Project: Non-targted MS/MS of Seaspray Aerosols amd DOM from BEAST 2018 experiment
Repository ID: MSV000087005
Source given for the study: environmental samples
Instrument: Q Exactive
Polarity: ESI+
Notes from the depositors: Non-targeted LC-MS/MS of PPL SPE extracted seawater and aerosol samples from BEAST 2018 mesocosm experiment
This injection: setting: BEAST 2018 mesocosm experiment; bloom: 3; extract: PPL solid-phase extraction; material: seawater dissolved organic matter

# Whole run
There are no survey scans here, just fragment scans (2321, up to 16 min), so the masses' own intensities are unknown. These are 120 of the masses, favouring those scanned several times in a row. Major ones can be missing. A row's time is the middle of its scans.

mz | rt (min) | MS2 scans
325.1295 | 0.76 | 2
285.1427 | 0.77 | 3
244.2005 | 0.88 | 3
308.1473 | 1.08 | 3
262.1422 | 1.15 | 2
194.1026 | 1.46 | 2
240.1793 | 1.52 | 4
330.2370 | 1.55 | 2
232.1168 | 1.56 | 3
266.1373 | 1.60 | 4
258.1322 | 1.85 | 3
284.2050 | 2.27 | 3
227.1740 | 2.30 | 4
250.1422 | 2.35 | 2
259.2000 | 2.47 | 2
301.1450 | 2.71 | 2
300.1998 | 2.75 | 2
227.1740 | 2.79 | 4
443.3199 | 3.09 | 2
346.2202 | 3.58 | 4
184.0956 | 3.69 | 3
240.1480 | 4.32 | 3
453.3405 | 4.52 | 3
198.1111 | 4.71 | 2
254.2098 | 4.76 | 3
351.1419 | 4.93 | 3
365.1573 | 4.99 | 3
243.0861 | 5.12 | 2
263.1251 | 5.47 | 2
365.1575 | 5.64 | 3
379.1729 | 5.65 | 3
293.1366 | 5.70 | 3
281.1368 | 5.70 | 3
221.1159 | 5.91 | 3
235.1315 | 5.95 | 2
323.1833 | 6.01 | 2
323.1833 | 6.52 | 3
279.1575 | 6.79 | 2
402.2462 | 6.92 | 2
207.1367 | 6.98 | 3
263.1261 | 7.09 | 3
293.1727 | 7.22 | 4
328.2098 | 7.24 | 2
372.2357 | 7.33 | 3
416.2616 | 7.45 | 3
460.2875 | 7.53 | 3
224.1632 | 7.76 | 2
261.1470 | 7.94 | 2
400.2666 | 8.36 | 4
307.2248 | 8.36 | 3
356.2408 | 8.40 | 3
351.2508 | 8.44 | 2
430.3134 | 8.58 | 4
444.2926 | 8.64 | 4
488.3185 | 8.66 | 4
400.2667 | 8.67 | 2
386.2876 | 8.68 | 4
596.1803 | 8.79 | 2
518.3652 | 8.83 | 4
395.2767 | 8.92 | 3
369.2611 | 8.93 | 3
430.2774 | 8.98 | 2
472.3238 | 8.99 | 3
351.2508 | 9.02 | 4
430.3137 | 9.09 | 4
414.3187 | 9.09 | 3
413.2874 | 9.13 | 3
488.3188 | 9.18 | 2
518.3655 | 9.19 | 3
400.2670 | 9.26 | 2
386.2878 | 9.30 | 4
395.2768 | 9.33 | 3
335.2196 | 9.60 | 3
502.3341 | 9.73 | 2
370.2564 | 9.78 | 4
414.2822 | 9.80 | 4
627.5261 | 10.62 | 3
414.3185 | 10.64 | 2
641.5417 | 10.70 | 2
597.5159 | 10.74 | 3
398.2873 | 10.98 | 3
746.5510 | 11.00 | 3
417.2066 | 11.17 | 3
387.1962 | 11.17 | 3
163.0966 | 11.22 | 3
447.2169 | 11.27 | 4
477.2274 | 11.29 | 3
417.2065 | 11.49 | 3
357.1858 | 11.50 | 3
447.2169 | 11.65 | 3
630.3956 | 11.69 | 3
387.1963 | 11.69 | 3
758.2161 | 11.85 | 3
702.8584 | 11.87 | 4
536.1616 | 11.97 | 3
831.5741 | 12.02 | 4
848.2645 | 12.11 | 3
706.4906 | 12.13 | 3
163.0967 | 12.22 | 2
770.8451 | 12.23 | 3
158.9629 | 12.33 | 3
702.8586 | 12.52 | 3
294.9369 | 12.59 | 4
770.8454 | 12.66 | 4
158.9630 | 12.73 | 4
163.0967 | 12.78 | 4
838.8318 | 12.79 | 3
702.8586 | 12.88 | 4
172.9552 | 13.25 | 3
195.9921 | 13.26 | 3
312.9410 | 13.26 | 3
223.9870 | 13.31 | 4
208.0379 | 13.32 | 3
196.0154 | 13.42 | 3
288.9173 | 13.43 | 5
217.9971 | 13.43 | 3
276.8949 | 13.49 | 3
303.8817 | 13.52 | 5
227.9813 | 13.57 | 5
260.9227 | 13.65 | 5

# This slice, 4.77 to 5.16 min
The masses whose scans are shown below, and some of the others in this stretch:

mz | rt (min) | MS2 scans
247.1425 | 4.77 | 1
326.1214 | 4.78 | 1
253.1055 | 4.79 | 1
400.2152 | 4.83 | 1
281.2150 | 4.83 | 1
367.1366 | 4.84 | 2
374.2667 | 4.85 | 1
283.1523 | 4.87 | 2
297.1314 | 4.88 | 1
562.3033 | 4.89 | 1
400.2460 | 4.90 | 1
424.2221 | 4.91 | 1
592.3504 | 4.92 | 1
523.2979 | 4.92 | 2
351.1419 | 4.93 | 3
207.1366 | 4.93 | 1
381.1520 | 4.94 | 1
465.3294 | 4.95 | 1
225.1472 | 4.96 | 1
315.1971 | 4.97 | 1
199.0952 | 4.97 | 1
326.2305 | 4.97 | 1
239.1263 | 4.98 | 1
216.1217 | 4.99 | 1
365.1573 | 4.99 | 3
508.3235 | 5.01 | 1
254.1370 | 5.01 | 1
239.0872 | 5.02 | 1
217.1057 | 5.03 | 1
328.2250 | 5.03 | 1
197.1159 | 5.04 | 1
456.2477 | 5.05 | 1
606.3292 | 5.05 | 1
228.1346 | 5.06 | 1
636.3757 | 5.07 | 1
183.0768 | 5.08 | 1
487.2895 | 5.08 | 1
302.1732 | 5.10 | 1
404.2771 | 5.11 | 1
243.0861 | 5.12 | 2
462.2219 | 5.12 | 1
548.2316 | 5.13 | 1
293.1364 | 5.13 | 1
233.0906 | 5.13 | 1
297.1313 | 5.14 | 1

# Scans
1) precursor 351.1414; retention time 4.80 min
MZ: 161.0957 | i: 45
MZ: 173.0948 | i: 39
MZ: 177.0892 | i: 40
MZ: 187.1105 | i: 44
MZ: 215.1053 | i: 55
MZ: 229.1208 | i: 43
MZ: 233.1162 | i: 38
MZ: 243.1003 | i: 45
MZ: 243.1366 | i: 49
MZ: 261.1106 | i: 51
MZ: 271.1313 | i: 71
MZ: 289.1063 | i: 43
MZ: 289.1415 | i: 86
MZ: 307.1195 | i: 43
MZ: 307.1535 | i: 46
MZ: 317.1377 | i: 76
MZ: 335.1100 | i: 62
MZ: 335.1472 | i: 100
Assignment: Ion formula probably C18H23O7+.
Fragment ions:
- 161.0957 C11H13O+
- 173.0948 C12H13O+
- 177.0892 C11H13O2+
- 187.1105 C13H15O+
- 215.1053 C14H15O2+
- 229.1208 C15H17O2+
- 233.1162 C14H17O3+
- 243.1003 C15H15O3+
- 243.1366 C16H19O2+
- 261.1106 C15H17O4+ loss of C3H6O3
- 271.1313 C17H19O3+ loss of CH4O4
- 289.1415 C17H21O4+ loss of CH2O3
- 335.1100 C17H19O7+ loss of CH4

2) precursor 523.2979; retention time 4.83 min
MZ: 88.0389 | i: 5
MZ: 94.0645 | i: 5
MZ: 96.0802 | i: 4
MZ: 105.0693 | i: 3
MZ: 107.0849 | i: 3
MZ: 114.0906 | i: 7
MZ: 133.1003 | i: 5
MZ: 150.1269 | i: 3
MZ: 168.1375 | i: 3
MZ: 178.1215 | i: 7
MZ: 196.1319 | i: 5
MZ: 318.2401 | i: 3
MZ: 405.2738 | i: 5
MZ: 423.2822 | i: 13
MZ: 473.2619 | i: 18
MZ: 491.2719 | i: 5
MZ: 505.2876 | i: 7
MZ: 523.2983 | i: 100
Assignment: Ion formula probably C27H43N2O8+.
Fragment ions:
- 88.0389 C3H6NO2+
- 94.0645 C6H8N+
- 96.0802 C6H10N+
- 105.0693 C8H9+
- 107.0849 C8H11+
- 114.0906 C6H12NO+
- 133.1003 C10H13+
- 150.1269 C10H16N+
- 168.1375 C10H18NO+
- 178.1215 C11H16NO+
- 196.1319 C11H18NO2+
- 318.2401 C20H32NO2+
- 423.2822 C23H39N2O5+
- 473.2619 C26H37N2O6+
- 491.2719 C26H39N2O7+ loss of CH4O
- 505.2876 C27H41N2O7+ loss of H2O
- 523.2983 C27H43N2O8+ (precursor)

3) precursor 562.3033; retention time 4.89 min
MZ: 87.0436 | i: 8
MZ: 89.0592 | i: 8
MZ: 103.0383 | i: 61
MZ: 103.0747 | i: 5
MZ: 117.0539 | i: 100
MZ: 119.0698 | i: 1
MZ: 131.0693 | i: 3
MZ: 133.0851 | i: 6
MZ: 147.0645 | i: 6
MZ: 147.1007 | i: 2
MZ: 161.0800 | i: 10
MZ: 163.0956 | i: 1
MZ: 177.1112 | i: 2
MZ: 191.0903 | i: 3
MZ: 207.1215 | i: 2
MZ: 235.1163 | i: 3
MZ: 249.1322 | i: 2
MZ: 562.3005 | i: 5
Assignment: [M+NH4]+ of C23H44O14; best candidate, uncertain: COC(=O)COCCOCCOCCOCCOCCOCCOCCOCCOCCOCC(=O)O. Likely class: Carboxylic acids and derivatives.
Possible structures for C23H44O14 [M+NH4]+ (probability):
- COC(=O)COCCOCCOCCOCCOCCOCCOCCOCCOCCOCC(=O)O, p=0.63
- something else, p=0.37
Fragment ions:
- 87.0436 C4H7O2+
- 89.0592 C4H9O2+
- 103.0383 C4H7O3+
- 103.0747 C5H11O2+
- 117.0539 C5H9O3+
- 133.0851 C6H13O3+
- 147.0645 C6H11O4+
- 161.0800 C7H13O4+
- 562.3005 C23H48NO14+ (precursor)

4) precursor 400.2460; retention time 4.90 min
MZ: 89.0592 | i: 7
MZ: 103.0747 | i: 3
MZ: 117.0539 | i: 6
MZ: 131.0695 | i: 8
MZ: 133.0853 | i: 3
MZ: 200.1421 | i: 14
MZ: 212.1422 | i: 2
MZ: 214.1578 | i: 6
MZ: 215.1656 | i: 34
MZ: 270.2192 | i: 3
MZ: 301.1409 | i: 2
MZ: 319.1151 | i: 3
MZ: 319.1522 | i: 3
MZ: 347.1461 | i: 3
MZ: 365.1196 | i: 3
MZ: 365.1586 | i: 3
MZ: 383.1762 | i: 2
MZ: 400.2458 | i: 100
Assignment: Formula candidates: C24H34NO4+ 0.72. Top candidate: [M+H]+ of C24H33NO4. Assuming C24H34NO4+: fragment formulas: 301.1409 C18H21O4+, 270.2192 C19H28N+, 214.1578 C15H20N+, 212.1422 C15H18N+, 200.1421 C14H18N+, 131.0695 C6H11O3+, 117.0539 C5H9O3+, 103.0747 C5H11O2+.

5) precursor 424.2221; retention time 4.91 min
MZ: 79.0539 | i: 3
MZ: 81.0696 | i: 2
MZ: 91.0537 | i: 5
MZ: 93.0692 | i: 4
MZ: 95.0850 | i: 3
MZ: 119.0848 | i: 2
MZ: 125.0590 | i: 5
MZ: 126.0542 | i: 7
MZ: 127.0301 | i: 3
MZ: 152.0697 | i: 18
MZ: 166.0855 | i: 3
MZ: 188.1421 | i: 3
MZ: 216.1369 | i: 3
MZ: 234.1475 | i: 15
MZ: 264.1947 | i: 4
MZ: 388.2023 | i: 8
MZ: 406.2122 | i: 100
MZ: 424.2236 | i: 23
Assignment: Ion C23H35ClNO4+, likely [M+H]+ of C23H34ClNO4; structure open.
Fragment ions:
- 91.0537 C7H7+
- 125.0590 C7H9O2+
- 126.0542 C6H8NO2+
- 152.0697 C8H10NO2+
- 234.1475 C14H20NO2+
- 388.2023 C23H31ClNO2+ loss of 2 H2O
- 406.2122 C23H33ClNO3+ loss of H2O
- 424.2236 C23H35ClNO4+ (precursor)

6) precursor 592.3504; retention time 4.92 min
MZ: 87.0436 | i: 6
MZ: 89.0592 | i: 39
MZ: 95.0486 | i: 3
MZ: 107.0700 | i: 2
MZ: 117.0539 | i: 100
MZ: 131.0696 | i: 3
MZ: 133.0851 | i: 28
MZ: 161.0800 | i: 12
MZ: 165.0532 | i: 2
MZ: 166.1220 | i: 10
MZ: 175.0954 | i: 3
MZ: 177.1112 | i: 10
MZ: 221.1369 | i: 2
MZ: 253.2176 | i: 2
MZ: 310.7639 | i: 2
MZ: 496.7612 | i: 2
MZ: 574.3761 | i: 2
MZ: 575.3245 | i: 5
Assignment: [M+NH4]+ of C25H50O14, probably COC(=O)COCCOCCOCCOCCOCCOCCOCCOCCOCCOCCOCCO. Likely class: Carboxylic acids and derivatives.
Possible structures for C25H50O14 [M+NH4]+ (probability):
- COC(=O)COCCOCCOCCOCCOCCOCCOCCOCCOCCOCCOCCO, p=0.73
- something else, p=0.27
Fragment ions:
- 87.0436 C4H7O2+
- 89.0592 C4H9O2+ from *CCOCCO
- 117.0539 C5H9O3+
- 133.0851 C6H13O3+ from *CCOCCOCCO
- 161.0800 C7H13O4+
- 166.1220 C10H16NO+
- 177.1112 C8H17O4+ from *CCOCCOCCOCCO
- 575.3245 C25H51O14+ loss of NH3

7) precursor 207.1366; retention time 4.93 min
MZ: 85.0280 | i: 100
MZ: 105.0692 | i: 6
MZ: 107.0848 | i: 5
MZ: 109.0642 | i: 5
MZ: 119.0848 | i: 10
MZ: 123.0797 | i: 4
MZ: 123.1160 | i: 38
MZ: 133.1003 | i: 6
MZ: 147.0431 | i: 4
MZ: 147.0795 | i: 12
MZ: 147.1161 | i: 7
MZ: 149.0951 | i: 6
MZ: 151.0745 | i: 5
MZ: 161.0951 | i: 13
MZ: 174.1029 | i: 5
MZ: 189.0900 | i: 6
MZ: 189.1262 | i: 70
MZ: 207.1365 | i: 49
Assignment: The ion is C13H19O2+.
Fragment ions:
- 85.0280 C4H5O2+
- 105.0692 C8H9+
- 107.0848 C8H11+
- 109.0642 C7H9O+ loss of C6H10O
- 119.0848 C9H11+ loss of C4H8O2
- 123.0797 C8H11O+ loss of C5H8O
- 123.1160 C9H15+ loss of C4H4O2
- 133.1003 C10H13+ loss of C3H6O2
- 147.0795 C10H11O+ loss of C3H8O
- 147.1161 C11H15+ loss of C2H4O2
- 149.0951 C10H13O+ loss of C3H6O
- 151.0745 C9H11O2+ loss of C4H8
- 161.0951 C11H13O+ loss of C2H6O
- 189.1262 C13H17O+ loss of H2O
- 207.1365 C13H19O2+ (precursor)

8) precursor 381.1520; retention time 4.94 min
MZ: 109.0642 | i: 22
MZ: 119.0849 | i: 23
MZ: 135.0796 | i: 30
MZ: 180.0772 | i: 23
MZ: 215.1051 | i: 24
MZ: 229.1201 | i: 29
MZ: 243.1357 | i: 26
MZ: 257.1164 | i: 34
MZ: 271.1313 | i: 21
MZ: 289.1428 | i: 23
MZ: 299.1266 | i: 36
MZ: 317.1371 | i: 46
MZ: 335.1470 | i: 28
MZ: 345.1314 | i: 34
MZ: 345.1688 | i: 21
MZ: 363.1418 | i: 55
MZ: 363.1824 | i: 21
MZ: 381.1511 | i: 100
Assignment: Ion C19H25O8+, likely [M+H]+ of C19H24O8; structure open.
Fragment ions:
- 109.0642 C7H9O+
- 119.0849 C9H11+
- 135.0796 C9H11O+
- 180.0772 C10H12O3+•
- 215.1051 C14H15O2+
- 229.1201 C15H17O2+
- 243.1357 C16H19O2+
- 257.1164 C16H17O3+
- 271.1313 C17H19O3+
- 299.1266 C18H19O4+
- 317.1371 C18H21O5+ loss of CH2O2 + H2O
- 335.1470 C18H23O6+ loss of CH2O2
- 345.1314 C19H21O6+ loss of 2 H2O
- 363.1418 C19H23O7+ loss of H2O
- 381.1511 C19H25O8+ (precursor)

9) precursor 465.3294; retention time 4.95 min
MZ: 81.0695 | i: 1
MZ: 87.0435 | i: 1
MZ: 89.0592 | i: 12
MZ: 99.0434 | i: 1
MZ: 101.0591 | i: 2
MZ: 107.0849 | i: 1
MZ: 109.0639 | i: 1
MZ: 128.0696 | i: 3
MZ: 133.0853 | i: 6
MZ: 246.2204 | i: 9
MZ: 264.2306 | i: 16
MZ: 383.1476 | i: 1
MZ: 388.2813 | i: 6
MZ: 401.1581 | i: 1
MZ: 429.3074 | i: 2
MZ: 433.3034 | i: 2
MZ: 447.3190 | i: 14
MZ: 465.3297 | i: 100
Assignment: Ion formula probably C26H45N2O5+.
Fragment ions:
- 81.0695 C6H9+
- 87.0435 C4H7O2+
- 99.0434 C5H7O2+
- 101.0591 C5H9O2+
- 107.0849 C8H11+
- 109.0639 C7H9O+
- 128.0696 C6H10NO2+
- 246.2204 C17H28N+
- 264.2306 C17H30NO+
- 388.2813 C24H38NO3+ loss of C2H7NO2
- 429.3074 C26H41N2O3+ loss of 2 H2O
- 433.3034 C25H41N2O4+ loss of CH4O
- 447.3190 C26H43N2O4+ loss of H2O
- 465.3297 C26H45N2O5+ (precursor)

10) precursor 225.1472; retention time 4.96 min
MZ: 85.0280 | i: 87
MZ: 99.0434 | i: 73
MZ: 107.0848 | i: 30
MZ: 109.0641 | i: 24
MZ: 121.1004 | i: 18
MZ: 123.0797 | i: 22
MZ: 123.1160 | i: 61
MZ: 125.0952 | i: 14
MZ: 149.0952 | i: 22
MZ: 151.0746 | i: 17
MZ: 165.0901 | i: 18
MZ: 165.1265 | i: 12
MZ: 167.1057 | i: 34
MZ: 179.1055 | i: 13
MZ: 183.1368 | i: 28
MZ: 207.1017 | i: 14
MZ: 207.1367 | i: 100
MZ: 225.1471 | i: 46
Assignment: The ion is C13H21O3+.
Fragment ions:
- 85.0280 C4H5O2+
- 99.0434 C5H7O2+
- 107.0848 C8H11+
- 109.0641 C7H9O+
- 121.1004 C9H13+
- 123.0797 C8H11O+
- 123.1160 C9H15+
- 125.0952 C8H13O+
- 149.0952 C10H13O+ loss of C3H8O2
- 151.0746 C9H11O2+ loss of C4H10O
- 165.0901 C10H13O2+ loss of C3H8O
- 165.1265 C11H17O+ loss of C2H4O2
- 167.1057 C10H15O2+ loss of C3H6O
- 179.1055 C11H15O2+ loss of C2H6O
- 183.1368 C11H19O2+ loss of C2H2O
- 207.1367 C13H19O2+ loss of H2O
- 225.1471 C13H21O3+ (precursor)

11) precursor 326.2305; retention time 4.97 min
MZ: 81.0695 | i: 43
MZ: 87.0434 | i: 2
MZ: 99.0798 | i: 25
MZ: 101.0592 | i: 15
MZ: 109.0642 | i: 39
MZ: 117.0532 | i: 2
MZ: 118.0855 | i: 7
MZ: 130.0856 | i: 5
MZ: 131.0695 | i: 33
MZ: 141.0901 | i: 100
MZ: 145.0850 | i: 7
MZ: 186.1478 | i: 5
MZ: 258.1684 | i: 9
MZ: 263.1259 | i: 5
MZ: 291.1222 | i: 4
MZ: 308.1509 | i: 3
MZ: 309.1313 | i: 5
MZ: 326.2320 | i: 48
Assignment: The ion is C18H32NO4+.
Fragment ions:
- 81.0695 C6H9+
- 99.0798 C6H11O+
- 101.0592 C5H9O2+
- 109.0642 C7H9O+
- 118.0855 C5H12NO2+
- 130.0856 C6H12NO2+
- 131.0695 C6H11O3+
- 141.0901 C8H13O2+
- 145.0850 C7H13O3+
- 186.1478 C10H20NO2+
- 258.1684 C13H24NO4+ loss of C5H8
- 326.2320 C18H32NO4+ (precursor)

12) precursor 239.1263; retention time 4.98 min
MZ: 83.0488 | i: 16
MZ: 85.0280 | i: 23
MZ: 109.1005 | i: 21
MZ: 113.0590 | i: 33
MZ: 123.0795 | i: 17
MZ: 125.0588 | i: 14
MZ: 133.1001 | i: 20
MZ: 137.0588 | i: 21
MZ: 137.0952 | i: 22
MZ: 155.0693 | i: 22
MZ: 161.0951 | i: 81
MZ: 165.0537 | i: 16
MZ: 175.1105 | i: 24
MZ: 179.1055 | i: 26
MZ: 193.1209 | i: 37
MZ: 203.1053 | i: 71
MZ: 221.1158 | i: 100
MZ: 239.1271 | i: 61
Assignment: Ion C13H19O4+, likely [M+H]+ of C13H18O4; structure open.
Fragment ions:
- 83.0488 C5H7O+
- 85.0280 C4H5O2+
- 109.1005 C8H13+
- 113.0590 C6H9O2+
- 123.0795 C8H11O+
- 125.0588 C7H9O2+
- 133.1001 C10H13+
- 137.0588 C8H9O2+
- 137.0952 C9H13O+
- 155.0693 C8H11O3+ loss of C5H8O
- 161.0951 C11H13O+ loss of C2H6O3
- 165.0537 C9H9O3+ loss of C4H10O
- 175.1105 C12H15O+ loss of CH2O2 + H2O
- 179.1055 C11H15O2+ loss of C2H4O2
- 193.1209 C12H17O2+ loss of CH2O2
- 203.1053 C13H15O2+ loss of 2 H2O
- 221.1158 C13H17O3+ loss of H2O
- 239.1271 C13H19O4+ (precursor)

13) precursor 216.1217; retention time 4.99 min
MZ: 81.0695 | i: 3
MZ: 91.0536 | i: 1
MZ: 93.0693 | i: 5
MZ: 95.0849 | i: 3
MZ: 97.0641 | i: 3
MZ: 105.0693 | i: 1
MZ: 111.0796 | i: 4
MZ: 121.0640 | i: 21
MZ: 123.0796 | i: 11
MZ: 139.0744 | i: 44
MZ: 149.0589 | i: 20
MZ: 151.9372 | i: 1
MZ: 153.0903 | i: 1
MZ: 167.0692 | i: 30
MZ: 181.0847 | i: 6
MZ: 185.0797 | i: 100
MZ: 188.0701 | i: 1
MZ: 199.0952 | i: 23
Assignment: The ion is C10H18NO4+.
Fragment ions:
- 93.0693 C7H9+
- 121.0640 C8H9O+
- 123.0796 C8H11O+ loss of C2H7NO3
- 139.0744 C8H11O2+ loss of C2H7NO2
- 149.0589 C9H9O2+
- 167.0692 C9H11O3+
- 181.0847 C10H13O3+ loss of H2O + NH3
- 185.0797 C9H13O4+ loss of CH5N
- 199.0952 C10H15O4+ loss of NH3

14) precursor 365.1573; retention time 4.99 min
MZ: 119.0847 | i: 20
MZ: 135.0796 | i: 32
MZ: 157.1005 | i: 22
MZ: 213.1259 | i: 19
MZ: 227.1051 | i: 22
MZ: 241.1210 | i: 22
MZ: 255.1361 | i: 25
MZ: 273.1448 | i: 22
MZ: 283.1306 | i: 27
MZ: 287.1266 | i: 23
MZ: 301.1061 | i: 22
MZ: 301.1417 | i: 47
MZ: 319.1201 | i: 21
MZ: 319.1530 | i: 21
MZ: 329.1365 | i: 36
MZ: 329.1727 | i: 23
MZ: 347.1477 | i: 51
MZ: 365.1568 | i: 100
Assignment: Ion C19H25O7+, likely [M+H]+ of C19H24O7; structure open.
Fragment ions:
- 119.0847 C9H11+
- 135.0796 C9H11O+
- 157.1005 C12H13+
- 213.1259 C15H17O+
- 227.1051 C15H15O2+
- 241.1210 C16H17O2+
- 255.1361 C17H19O2+
- 283.1306 C18H19O3+
- 287.1266 C17H19O4+ loss of C2H6O3
- 301.1417 C18H21O4+ loss of CH2O2 + H2O
- 329.1365 C19H21O5+ loss of 2 H2O
- 365.1568 C19H25O7+ (precursor)

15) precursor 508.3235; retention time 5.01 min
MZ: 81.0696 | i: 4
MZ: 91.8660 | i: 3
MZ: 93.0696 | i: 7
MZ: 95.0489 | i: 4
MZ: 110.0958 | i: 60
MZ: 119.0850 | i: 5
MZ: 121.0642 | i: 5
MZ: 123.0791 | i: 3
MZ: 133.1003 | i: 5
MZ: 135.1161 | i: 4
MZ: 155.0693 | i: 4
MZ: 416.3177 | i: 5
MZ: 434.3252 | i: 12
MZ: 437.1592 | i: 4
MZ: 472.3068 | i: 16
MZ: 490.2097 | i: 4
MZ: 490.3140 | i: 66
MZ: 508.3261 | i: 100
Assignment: The ion is C28H46NO7+.
Fragment ions:
- 81.0696 C6H9+
- 93.0696 C7H9+
- 95.0489 C6H7O+
- 110.0958 C7H12N+
- 119.0850 C9H11+
- 121.0642 C8H9O+
- 123.0791 C8H11O+
- 133.1003 C10H13+
- 135.1161 C10H15+
- 155.0693 C8H11O3+
- 490.3140 C28H44NO6+ loss of H2O
- 508.3261 C28H46NO7+ (precursor)

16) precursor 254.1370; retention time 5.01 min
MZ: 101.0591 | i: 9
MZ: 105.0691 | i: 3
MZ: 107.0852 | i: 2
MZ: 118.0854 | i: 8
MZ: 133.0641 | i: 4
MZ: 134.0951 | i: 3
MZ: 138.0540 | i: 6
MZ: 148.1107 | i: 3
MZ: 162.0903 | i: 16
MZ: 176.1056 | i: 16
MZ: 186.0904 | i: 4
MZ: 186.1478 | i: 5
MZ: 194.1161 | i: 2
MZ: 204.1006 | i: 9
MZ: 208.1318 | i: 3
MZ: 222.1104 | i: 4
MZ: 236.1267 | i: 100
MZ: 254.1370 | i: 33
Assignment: Ion C13H20NO4+, likely [M+H]+ of C13H19NO4; structure open.
Fragment ions:
- 101.0591 C5H9O2+
- 118.0854 C5H12NO2+
- 138.0540 C7H8NO2+
- 162.0903 C10H12NO+ loss of C3H8O3
- 176.1056 C11H14NO+ loss of C2H6O3
- 204.1006 C12H14NO2+
- 236.1267 C13H18NO3+ loss of H2O
- 254.1370 C13H20NO4+ (precursor)

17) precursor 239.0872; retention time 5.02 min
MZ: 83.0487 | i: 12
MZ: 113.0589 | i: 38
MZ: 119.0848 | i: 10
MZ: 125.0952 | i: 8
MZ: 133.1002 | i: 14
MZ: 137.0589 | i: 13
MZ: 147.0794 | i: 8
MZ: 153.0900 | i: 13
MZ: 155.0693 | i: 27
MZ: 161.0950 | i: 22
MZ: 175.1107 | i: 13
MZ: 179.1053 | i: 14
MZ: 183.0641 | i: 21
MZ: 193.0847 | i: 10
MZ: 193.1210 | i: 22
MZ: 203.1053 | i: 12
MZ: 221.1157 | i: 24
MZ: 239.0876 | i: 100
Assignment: Ion formula probably C10H16NaO5+. Another ion of the same compound would help confirm this.
Fragment ions:
- 83.0487 C5H7O+
- 113.0589 C6H9O2+
- 119.0848 C9H11+
- 125.0952 C8H13O+
- 137.0589 C8H9O2+
- 147.0794 C10H11O+
- 153.0900 C9H13O2+ loss of CH3NaO3
- 155.0693 C8H11O3+ loss of C2H5NaO2
- 183.0641 C9H11O4+
- 239.0876 C10H16NaO5+ (precursor)

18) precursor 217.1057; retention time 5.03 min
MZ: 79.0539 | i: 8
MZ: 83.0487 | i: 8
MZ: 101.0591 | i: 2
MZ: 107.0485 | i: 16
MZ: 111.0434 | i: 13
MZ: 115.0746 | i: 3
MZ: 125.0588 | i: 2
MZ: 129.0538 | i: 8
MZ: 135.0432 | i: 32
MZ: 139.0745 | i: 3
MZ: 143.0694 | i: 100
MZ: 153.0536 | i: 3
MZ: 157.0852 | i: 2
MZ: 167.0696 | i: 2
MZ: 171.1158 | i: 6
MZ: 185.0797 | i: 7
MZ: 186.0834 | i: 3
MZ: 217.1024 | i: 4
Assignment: Ion C10H17O5+, likely [M+H]+ of C10H16O5; structure open.
Possible structures for C10H16O5 [M+H]+ (probability):
- methyl 2-[5-(2-methoxy-2-oxoethyl)oxolan-2-yl]acetate, COC(=O)CC1CCC(CC(=O)OC)O1, p=0.27
- COC(=O)CCC1OC1CCC(=O)OC, p=0.04
- something else, p=0.69
Fragment ions:
- 79.0539 C6H7+
- 83.0487 C5H7O+
- 107.0485 C7H7O+
- 111.0434 C6H7O2+
- 129.0538 C6H9O3+ loss of C4H8O2
- 135.0432 C8H7O2+
- 143.0694 C7H11O3+ loss of C3H6O2
- 185.0797 C9H13O4+ loss of CH4O

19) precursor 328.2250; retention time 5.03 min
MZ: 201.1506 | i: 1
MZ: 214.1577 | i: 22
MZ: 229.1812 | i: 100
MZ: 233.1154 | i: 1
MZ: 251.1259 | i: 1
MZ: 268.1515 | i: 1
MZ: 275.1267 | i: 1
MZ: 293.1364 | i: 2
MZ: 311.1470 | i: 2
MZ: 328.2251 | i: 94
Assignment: Ion formula probably C21H30NO2+.
Fragment ions:
- 214.1577 C15H20N+
- 229.1812 C16H23N+•
- 328.2251 C21H30NO2+ (precursor)

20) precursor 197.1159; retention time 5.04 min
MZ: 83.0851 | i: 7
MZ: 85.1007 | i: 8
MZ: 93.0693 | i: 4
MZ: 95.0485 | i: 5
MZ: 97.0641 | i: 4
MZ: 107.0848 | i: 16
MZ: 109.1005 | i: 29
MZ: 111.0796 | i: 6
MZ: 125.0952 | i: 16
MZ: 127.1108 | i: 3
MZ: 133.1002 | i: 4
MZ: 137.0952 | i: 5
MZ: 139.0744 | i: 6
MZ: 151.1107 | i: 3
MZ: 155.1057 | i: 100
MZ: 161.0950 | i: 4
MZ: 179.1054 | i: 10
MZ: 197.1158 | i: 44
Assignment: The ion is C11H17O3+.
Fragment ions:
- 83.0851 C6H11+
- 85.1007 C6H13+
- 93.0693 C7H9+
- 95.0485 C6H7O+
- 107.0848 C8H11+ loss of C3H6O3
- 109.1005 C8H13+ loss of C3H4O3
- 111.0796 C7H11O+ loss of C4H6O2
- 125.0952 C8H13O+ loss of C3H4O2
- 133.1002 C10H13+ loss of CH2O2 + H2O
- 137.0952 C9H13O+ loss of C2H4O2
- 139.0744 C8H11O2+ loss of C3H6O
- 155.1057 C9H15O2+ loss of C2H2O
- 179.1054 C11H15O2+ loss of H2O
- 197.1158 C11H17O3+ (precursor)

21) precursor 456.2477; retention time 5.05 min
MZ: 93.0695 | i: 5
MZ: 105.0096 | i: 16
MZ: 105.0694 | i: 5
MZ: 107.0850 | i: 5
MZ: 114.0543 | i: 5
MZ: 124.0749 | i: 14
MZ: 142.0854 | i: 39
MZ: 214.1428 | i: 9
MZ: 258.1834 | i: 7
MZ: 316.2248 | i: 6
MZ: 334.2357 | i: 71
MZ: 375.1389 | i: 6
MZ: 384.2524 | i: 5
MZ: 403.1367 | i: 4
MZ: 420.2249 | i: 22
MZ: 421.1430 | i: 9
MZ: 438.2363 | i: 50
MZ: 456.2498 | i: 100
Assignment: Formula candidates: C23H39NO6P+ 0.90. Top candidate: [M+H]+ of C23H38NO6P. Assuming C23H39NO6P+: assigned product ions: 438.2363 C23H37NO5P+, 334.2357 C20H32NO3+, 316.2248 C20H30NO2+, 258.1834 C17H24NO+, 214.1428 C11H20NO3+, 142.0854 C7H12NO2+, 124.0749 C7H10NO+, 114.0543 C5H8NO2+, 107.0850 C8H11+, 105.0694 C8H9+, 93.0695 C7H9+. Mass differences fit H2O to 438.2363.

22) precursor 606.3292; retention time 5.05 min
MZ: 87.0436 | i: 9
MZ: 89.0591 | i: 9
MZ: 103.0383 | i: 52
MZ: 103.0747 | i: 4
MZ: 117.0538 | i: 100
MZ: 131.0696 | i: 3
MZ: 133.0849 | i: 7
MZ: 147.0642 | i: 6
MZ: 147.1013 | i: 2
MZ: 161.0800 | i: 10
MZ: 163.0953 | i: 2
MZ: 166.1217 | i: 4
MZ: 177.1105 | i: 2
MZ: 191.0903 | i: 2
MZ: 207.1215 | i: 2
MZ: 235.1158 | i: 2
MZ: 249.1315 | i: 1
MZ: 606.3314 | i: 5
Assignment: [M+NH4]+ of C25H48O15, probably COC(=O)COCCOCCOCCOCCOCCOCCOCCOCCOCCOCCOCC(=O)O. Likely class: Carboxylic acids and derivatives.
Possible structures for C25H48O15 [M+NH4]+ (probability):
- COC(=O)COCCOCCOCCOCCOCCOCCOCCOCCOCCOCCOCC(=O)O, p=0.71
- something else, p=0.29
Fragment ions:
- 87.0436 C4H7O2+
- 89.0591 C4H9O2+
- 103.0383 C4H7O3+
- 117.0538 C5H9O3+ from *CCOCC(=O)OC
- 133.0849 C6H13O3+
- 147.0642 C6H11O4+
- 161.0800 C7H13O4+ from *CCOCCOCC(=O)OC
- 166.1217 C10H16NO+
- 606.3314 C25H52NO15+ (precursor)

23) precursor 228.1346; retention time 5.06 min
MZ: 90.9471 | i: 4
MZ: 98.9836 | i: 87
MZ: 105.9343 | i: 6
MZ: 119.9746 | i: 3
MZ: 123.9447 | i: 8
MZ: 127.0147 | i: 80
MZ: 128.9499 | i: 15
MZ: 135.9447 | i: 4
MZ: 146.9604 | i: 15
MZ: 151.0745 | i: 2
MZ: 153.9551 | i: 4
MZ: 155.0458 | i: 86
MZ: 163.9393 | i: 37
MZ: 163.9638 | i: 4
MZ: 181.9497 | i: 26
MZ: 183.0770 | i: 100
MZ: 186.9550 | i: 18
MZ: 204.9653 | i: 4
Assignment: Ion C8H23NO4P+, likely [M+NH4]+ of C8H19O4P; structure open. Likely class: Organic phosphoric acids and derivatives.
Possible structures for C8H19O4P [M+NH4]+ (probability):
- butyl diethyl phosphate, CCCCOP(=O)(OCC)OCC, p=0.40
- diethyl 2-methylpropyl phosphate, CCOP(=O)(OCC)OCC(C)C, p=0.03
- something else, p=0.57
Fragment ions:
- 98.9836 H4O4P+
- 127.0147 C2H8O4P+
- 155.0458 C4H12O4P+ loss of C4H11N
- 183.0770 C6H16O4P+ loss of C2H7N

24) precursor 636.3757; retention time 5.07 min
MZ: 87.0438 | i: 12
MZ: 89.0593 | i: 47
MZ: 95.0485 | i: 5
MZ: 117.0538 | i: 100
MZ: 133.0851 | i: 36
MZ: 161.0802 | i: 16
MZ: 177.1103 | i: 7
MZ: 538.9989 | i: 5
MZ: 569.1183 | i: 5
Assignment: [M+NH4]+ of C27H54O15, probably COC(=O)COCCOCCOCCOCCOCCOCCOCCOCCOCCOCCOCCOCCO. Likely class: Carboxylic acids and derivatives.
Possible structures for C27H54O15 [M+NH4]+ (probability):
- COC(=O)COCCOCCOCCOCCOCCOCCOCCOCCOCCOCCOCCOCCO, p=0.73
- O=C(O)CCOCCOCCOCCOCCOCCOCCOCCOCCOCCOCCOCCOCCO, p=0.06
- something else, p=0.21
Fragment ions:
- 87.0438 C4H7O2+
- 89.0593 C4H9O2+ from *CCOCCO
- 95.0485 C6H7O+
- 117.0538 C5H9O3+
- 133.0851 C6H13O3+ from *CCOCCOCCO
- 161.0802 C7H13O4+
- 177.1103 C8H17O4+ from *CCOCCOCCOCCO

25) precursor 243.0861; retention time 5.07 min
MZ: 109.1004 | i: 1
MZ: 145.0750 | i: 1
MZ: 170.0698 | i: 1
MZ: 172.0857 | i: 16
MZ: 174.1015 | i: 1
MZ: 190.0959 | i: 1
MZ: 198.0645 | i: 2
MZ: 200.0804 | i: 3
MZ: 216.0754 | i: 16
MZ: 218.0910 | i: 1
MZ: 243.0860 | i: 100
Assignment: Putatively lumichrome (C12H10N4O2, [M+H]+): n1c(O)nc(O)c2nc3cc(C)c(C)cc3nc12. Class: Organoheterocyclic compounds > Pteridines and derivatives.
Fragment ions:
- 172.0857 C10H10N3+ loss of C2HNO2
- 198.0645 C11H8N3O+ loss of CH3NO
- 200.0804 C11H10N3O+ loss of HNCO
- 216.0754 C11H10N3O2+ loss of HCN
- 243.0860 C12H11N4O2+ (precursor)

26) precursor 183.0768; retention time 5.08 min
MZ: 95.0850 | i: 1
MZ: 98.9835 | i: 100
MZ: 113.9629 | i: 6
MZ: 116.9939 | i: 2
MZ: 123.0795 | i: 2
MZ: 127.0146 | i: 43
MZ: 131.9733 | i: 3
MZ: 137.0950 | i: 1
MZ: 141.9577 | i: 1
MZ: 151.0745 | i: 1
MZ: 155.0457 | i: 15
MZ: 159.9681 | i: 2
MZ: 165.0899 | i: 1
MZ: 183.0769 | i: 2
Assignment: [M+H]+ of C6H15O4P; probably Triethyl phosphate, CCOP(=O)(OCC)OCC or a near isomer. Likely class: Organic phosphoric acids and derivatives.
Possible structures for C6H15O4P [M+H]+ (probability):
- Triethyl phosphate, CCOP(=O)(OCC)OCC, p=0.49
- something else, p=0.51
Fragment ions:
- 98.9835 H4O4P+ loss of C6H12
- 127.0146 C2H8O4P+ loss of C4H8
- 155.0457 C4H12O4P+ loss of C2H4
- 183.0769 C6H16O4P+ (precursor)

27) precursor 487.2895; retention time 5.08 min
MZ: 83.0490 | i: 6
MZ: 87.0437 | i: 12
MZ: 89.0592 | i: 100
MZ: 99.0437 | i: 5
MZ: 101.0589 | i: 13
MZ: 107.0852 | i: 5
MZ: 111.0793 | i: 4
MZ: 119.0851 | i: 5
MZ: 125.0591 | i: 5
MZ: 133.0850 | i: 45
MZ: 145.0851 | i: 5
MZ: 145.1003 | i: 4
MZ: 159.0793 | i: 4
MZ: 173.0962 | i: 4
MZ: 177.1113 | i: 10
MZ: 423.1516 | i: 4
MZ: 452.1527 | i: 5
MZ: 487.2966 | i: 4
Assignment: Formula candidates: C22H47O9S+ 0.43. Fragments with one fitting formula: 145.0851 C7H13O3+, 133.0850 C6H13O3+, 101.0589 C5H9O2+, 89.0592 C4H9O2+, 87.0437 C4H7O2+, 83.0490 C5H7O+.

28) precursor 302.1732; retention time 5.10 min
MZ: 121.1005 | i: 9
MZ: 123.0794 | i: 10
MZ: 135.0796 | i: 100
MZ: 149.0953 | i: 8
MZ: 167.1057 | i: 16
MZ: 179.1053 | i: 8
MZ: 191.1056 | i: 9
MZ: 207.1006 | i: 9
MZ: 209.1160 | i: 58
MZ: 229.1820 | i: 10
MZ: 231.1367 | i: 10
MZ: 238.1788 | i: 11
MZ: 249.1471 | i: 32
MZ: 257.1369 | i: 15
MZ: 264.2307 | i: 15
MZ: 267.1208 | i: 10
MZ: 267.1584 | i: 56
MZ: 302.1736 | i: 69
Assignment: Ion C18H24NO3+, likely [M+NH4]+ of C18H20O3; structure open.
Fragment ions:
- 121.1005 C9H13+
- 123.0794 C8H11O+
- 135.0796 C9H11O+
- 149.0953 C10H13O+
- 167.1057 C10H15O2+
- 179.1053 C11H15O2+
- 191.1056 C12H15O2+
- 207.1006 C12H15O3+ loss of C6H9N
- 209.1160 C12H17O3+ loss of C6H7N
- 231.1367 C15H19O2+ loss of C3H5NO
- 249.1471 C15H21O3+ loss of C3H3N
- 302.1736 C18H24NO3+ (precursor)

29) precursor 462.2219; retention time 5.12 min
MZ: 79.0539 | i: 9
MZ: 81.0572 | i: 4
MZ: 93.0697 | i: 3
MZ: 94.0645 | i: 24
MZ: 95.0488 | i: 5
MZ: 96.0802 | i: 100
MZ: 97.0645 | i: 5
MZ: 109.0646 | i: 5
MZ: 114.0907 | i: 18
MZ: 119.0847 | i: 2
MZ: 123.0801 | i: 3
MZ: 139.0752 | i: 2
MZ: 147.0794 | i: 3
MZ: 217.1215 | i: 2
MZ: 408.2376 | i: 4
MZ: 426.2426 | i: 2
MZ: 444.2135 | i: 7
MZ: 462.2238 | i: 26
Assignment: Formula candidates: C21H37NO8P+ 0.90. Top candidate: [M+H]+ of C21H36NO8P. Assuming C21H37NO8P+: assigned ions: 114.0907 C6H12NO+, 109.0646 C7H9O+, 97.0645 C6H9O+, 96.0802 C6H10N+, 95.0488 C6H7O+, 94.0645 C6H8N+, 79.0539 C6H7+.

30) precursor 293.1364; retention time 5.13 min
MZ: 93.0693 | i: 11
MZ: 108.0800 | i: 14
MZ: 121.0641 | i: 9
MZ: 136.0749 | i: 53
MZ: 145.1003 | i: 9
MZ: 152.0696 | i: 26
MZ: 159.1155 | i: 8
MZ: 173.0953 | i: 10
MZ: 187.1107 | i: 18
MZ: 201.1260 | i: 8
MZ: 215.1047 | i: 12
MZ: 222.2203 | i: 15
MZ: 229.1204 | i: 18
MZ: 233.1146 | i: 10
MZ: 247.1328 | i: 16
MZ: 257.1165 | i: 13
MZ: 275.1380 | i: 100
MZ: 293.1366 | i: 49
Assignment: The ion is C16H21O5+. This scan alone may not settle the call. Some main peaks are unassigned, so the spectrum may be mixed.

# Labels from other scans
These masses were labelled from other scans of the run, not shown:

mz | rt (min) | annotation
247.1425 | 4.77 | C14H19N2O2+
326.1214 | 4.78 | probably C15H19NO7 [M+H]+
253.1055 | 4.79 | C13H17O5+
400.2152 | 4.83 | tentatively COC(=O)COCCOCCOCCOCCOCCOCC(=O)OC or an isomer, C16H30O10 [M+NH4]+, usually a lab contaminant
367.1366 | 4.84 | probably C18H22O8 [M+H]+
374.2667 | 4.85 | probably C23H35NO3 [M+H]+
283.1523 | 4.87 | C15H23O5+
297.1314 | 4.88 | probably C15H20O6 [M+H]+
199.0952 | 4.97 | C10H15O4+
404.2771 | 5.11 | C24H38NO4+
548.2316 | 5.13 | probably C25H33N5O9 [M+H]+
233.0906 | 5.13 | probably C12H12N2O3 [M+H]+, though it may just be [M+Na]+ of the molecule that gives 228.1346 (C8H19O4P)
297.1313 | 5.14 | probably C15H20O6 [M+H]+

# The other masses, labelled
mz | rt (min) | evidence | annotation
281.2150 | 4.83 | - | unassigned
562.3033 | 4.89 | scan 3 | tentatively COC(=O)COCCOCCOCCOCCOCCOCCOCCOCCOCCOCC(=O)O, C23H44O14 [M+NH4]+, usually a lab contaminant
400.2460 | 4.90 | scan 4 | unassigned
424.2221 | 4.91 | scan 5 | probably C23H34ClNO4 [M+H]+
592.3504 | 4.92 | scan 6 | likely COC(=O)COCCOCCOCCOCCOCCOCCOCCOCCOCCOCCOCCO, C25H50O14 [M+NH4]+, usually a lab contaminant
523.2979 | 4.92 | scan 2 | tentatively C27H43N2O8+
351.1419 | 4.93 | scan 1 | tentatively C18H23O7+
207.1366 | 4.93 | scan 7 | C13H19O2+
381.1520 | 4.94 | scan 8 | probably C19H24O8 [M+H]+
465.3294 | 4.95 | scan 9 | tentatively C26H45N2O5+
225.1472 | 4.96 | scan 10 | C13H21O3+
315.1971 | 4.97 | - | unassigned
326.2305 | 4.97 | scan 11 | C18H32NO4+
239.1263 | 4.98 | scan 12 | probably C13H18O4 [M+H]+
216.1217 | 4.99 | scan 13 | C10H18NO4+
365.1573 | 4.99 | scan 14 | probably C19H24O7 [M+H]+
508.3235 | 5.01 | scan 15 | C28H46NO7+
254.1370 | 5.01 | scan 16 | probably C13H19NO4 [M+H]+
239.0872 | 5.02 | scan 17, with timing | probably [M+Na]+ of the molecule that gives 217.1057 (C10H16O5)
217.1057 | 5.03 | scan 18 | probably C10H16O5 [M+H]+
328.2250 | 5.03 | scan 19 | tentatively C21H30NO2+
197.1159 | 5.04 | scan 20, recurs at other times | C11H17O3+ (perhaps background, or a peak's tail)
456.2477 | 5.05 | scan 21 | unassigned
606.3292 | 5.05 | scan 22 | likely COC(=O)COCCOCCOCCOCCOCCOCCOCCOCCOCCOCCOCC(=O)O, C25H48O15 [M+NH4]+, usually a lab contaminant
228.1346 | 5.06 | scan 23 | probably C8H19O4P [M+NH4]+
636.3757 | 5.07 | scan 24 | likely COC(=O)COCCOCCOCCOCCOCCOCCOCCOCCOCCOCCOCCOCCO, C27H54O15 [M+NH4]+, usually a lab contaminant
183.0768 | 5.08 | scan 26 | likely Triethyl phosphate or an isomer, C6H15O4P [M+H]+, usually a lab contaminant
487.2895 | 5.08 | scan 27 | unassigned
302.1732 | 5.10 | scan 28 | probably C18H20O3 [M+NH4]+
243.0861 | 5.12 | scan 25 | putatively lumichrome, C12H10N4O2 [M+H]+
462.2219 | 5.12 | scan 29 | unassigned
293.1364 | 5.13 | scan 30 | probably C16H21O5+ (the spectrum may be mixed)

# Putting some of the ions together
- At 5.03 min, 2 masses probably come from one molecule, C10H16O5: 217.1057 [M+H]+ and 239.0872 [M+Na]+.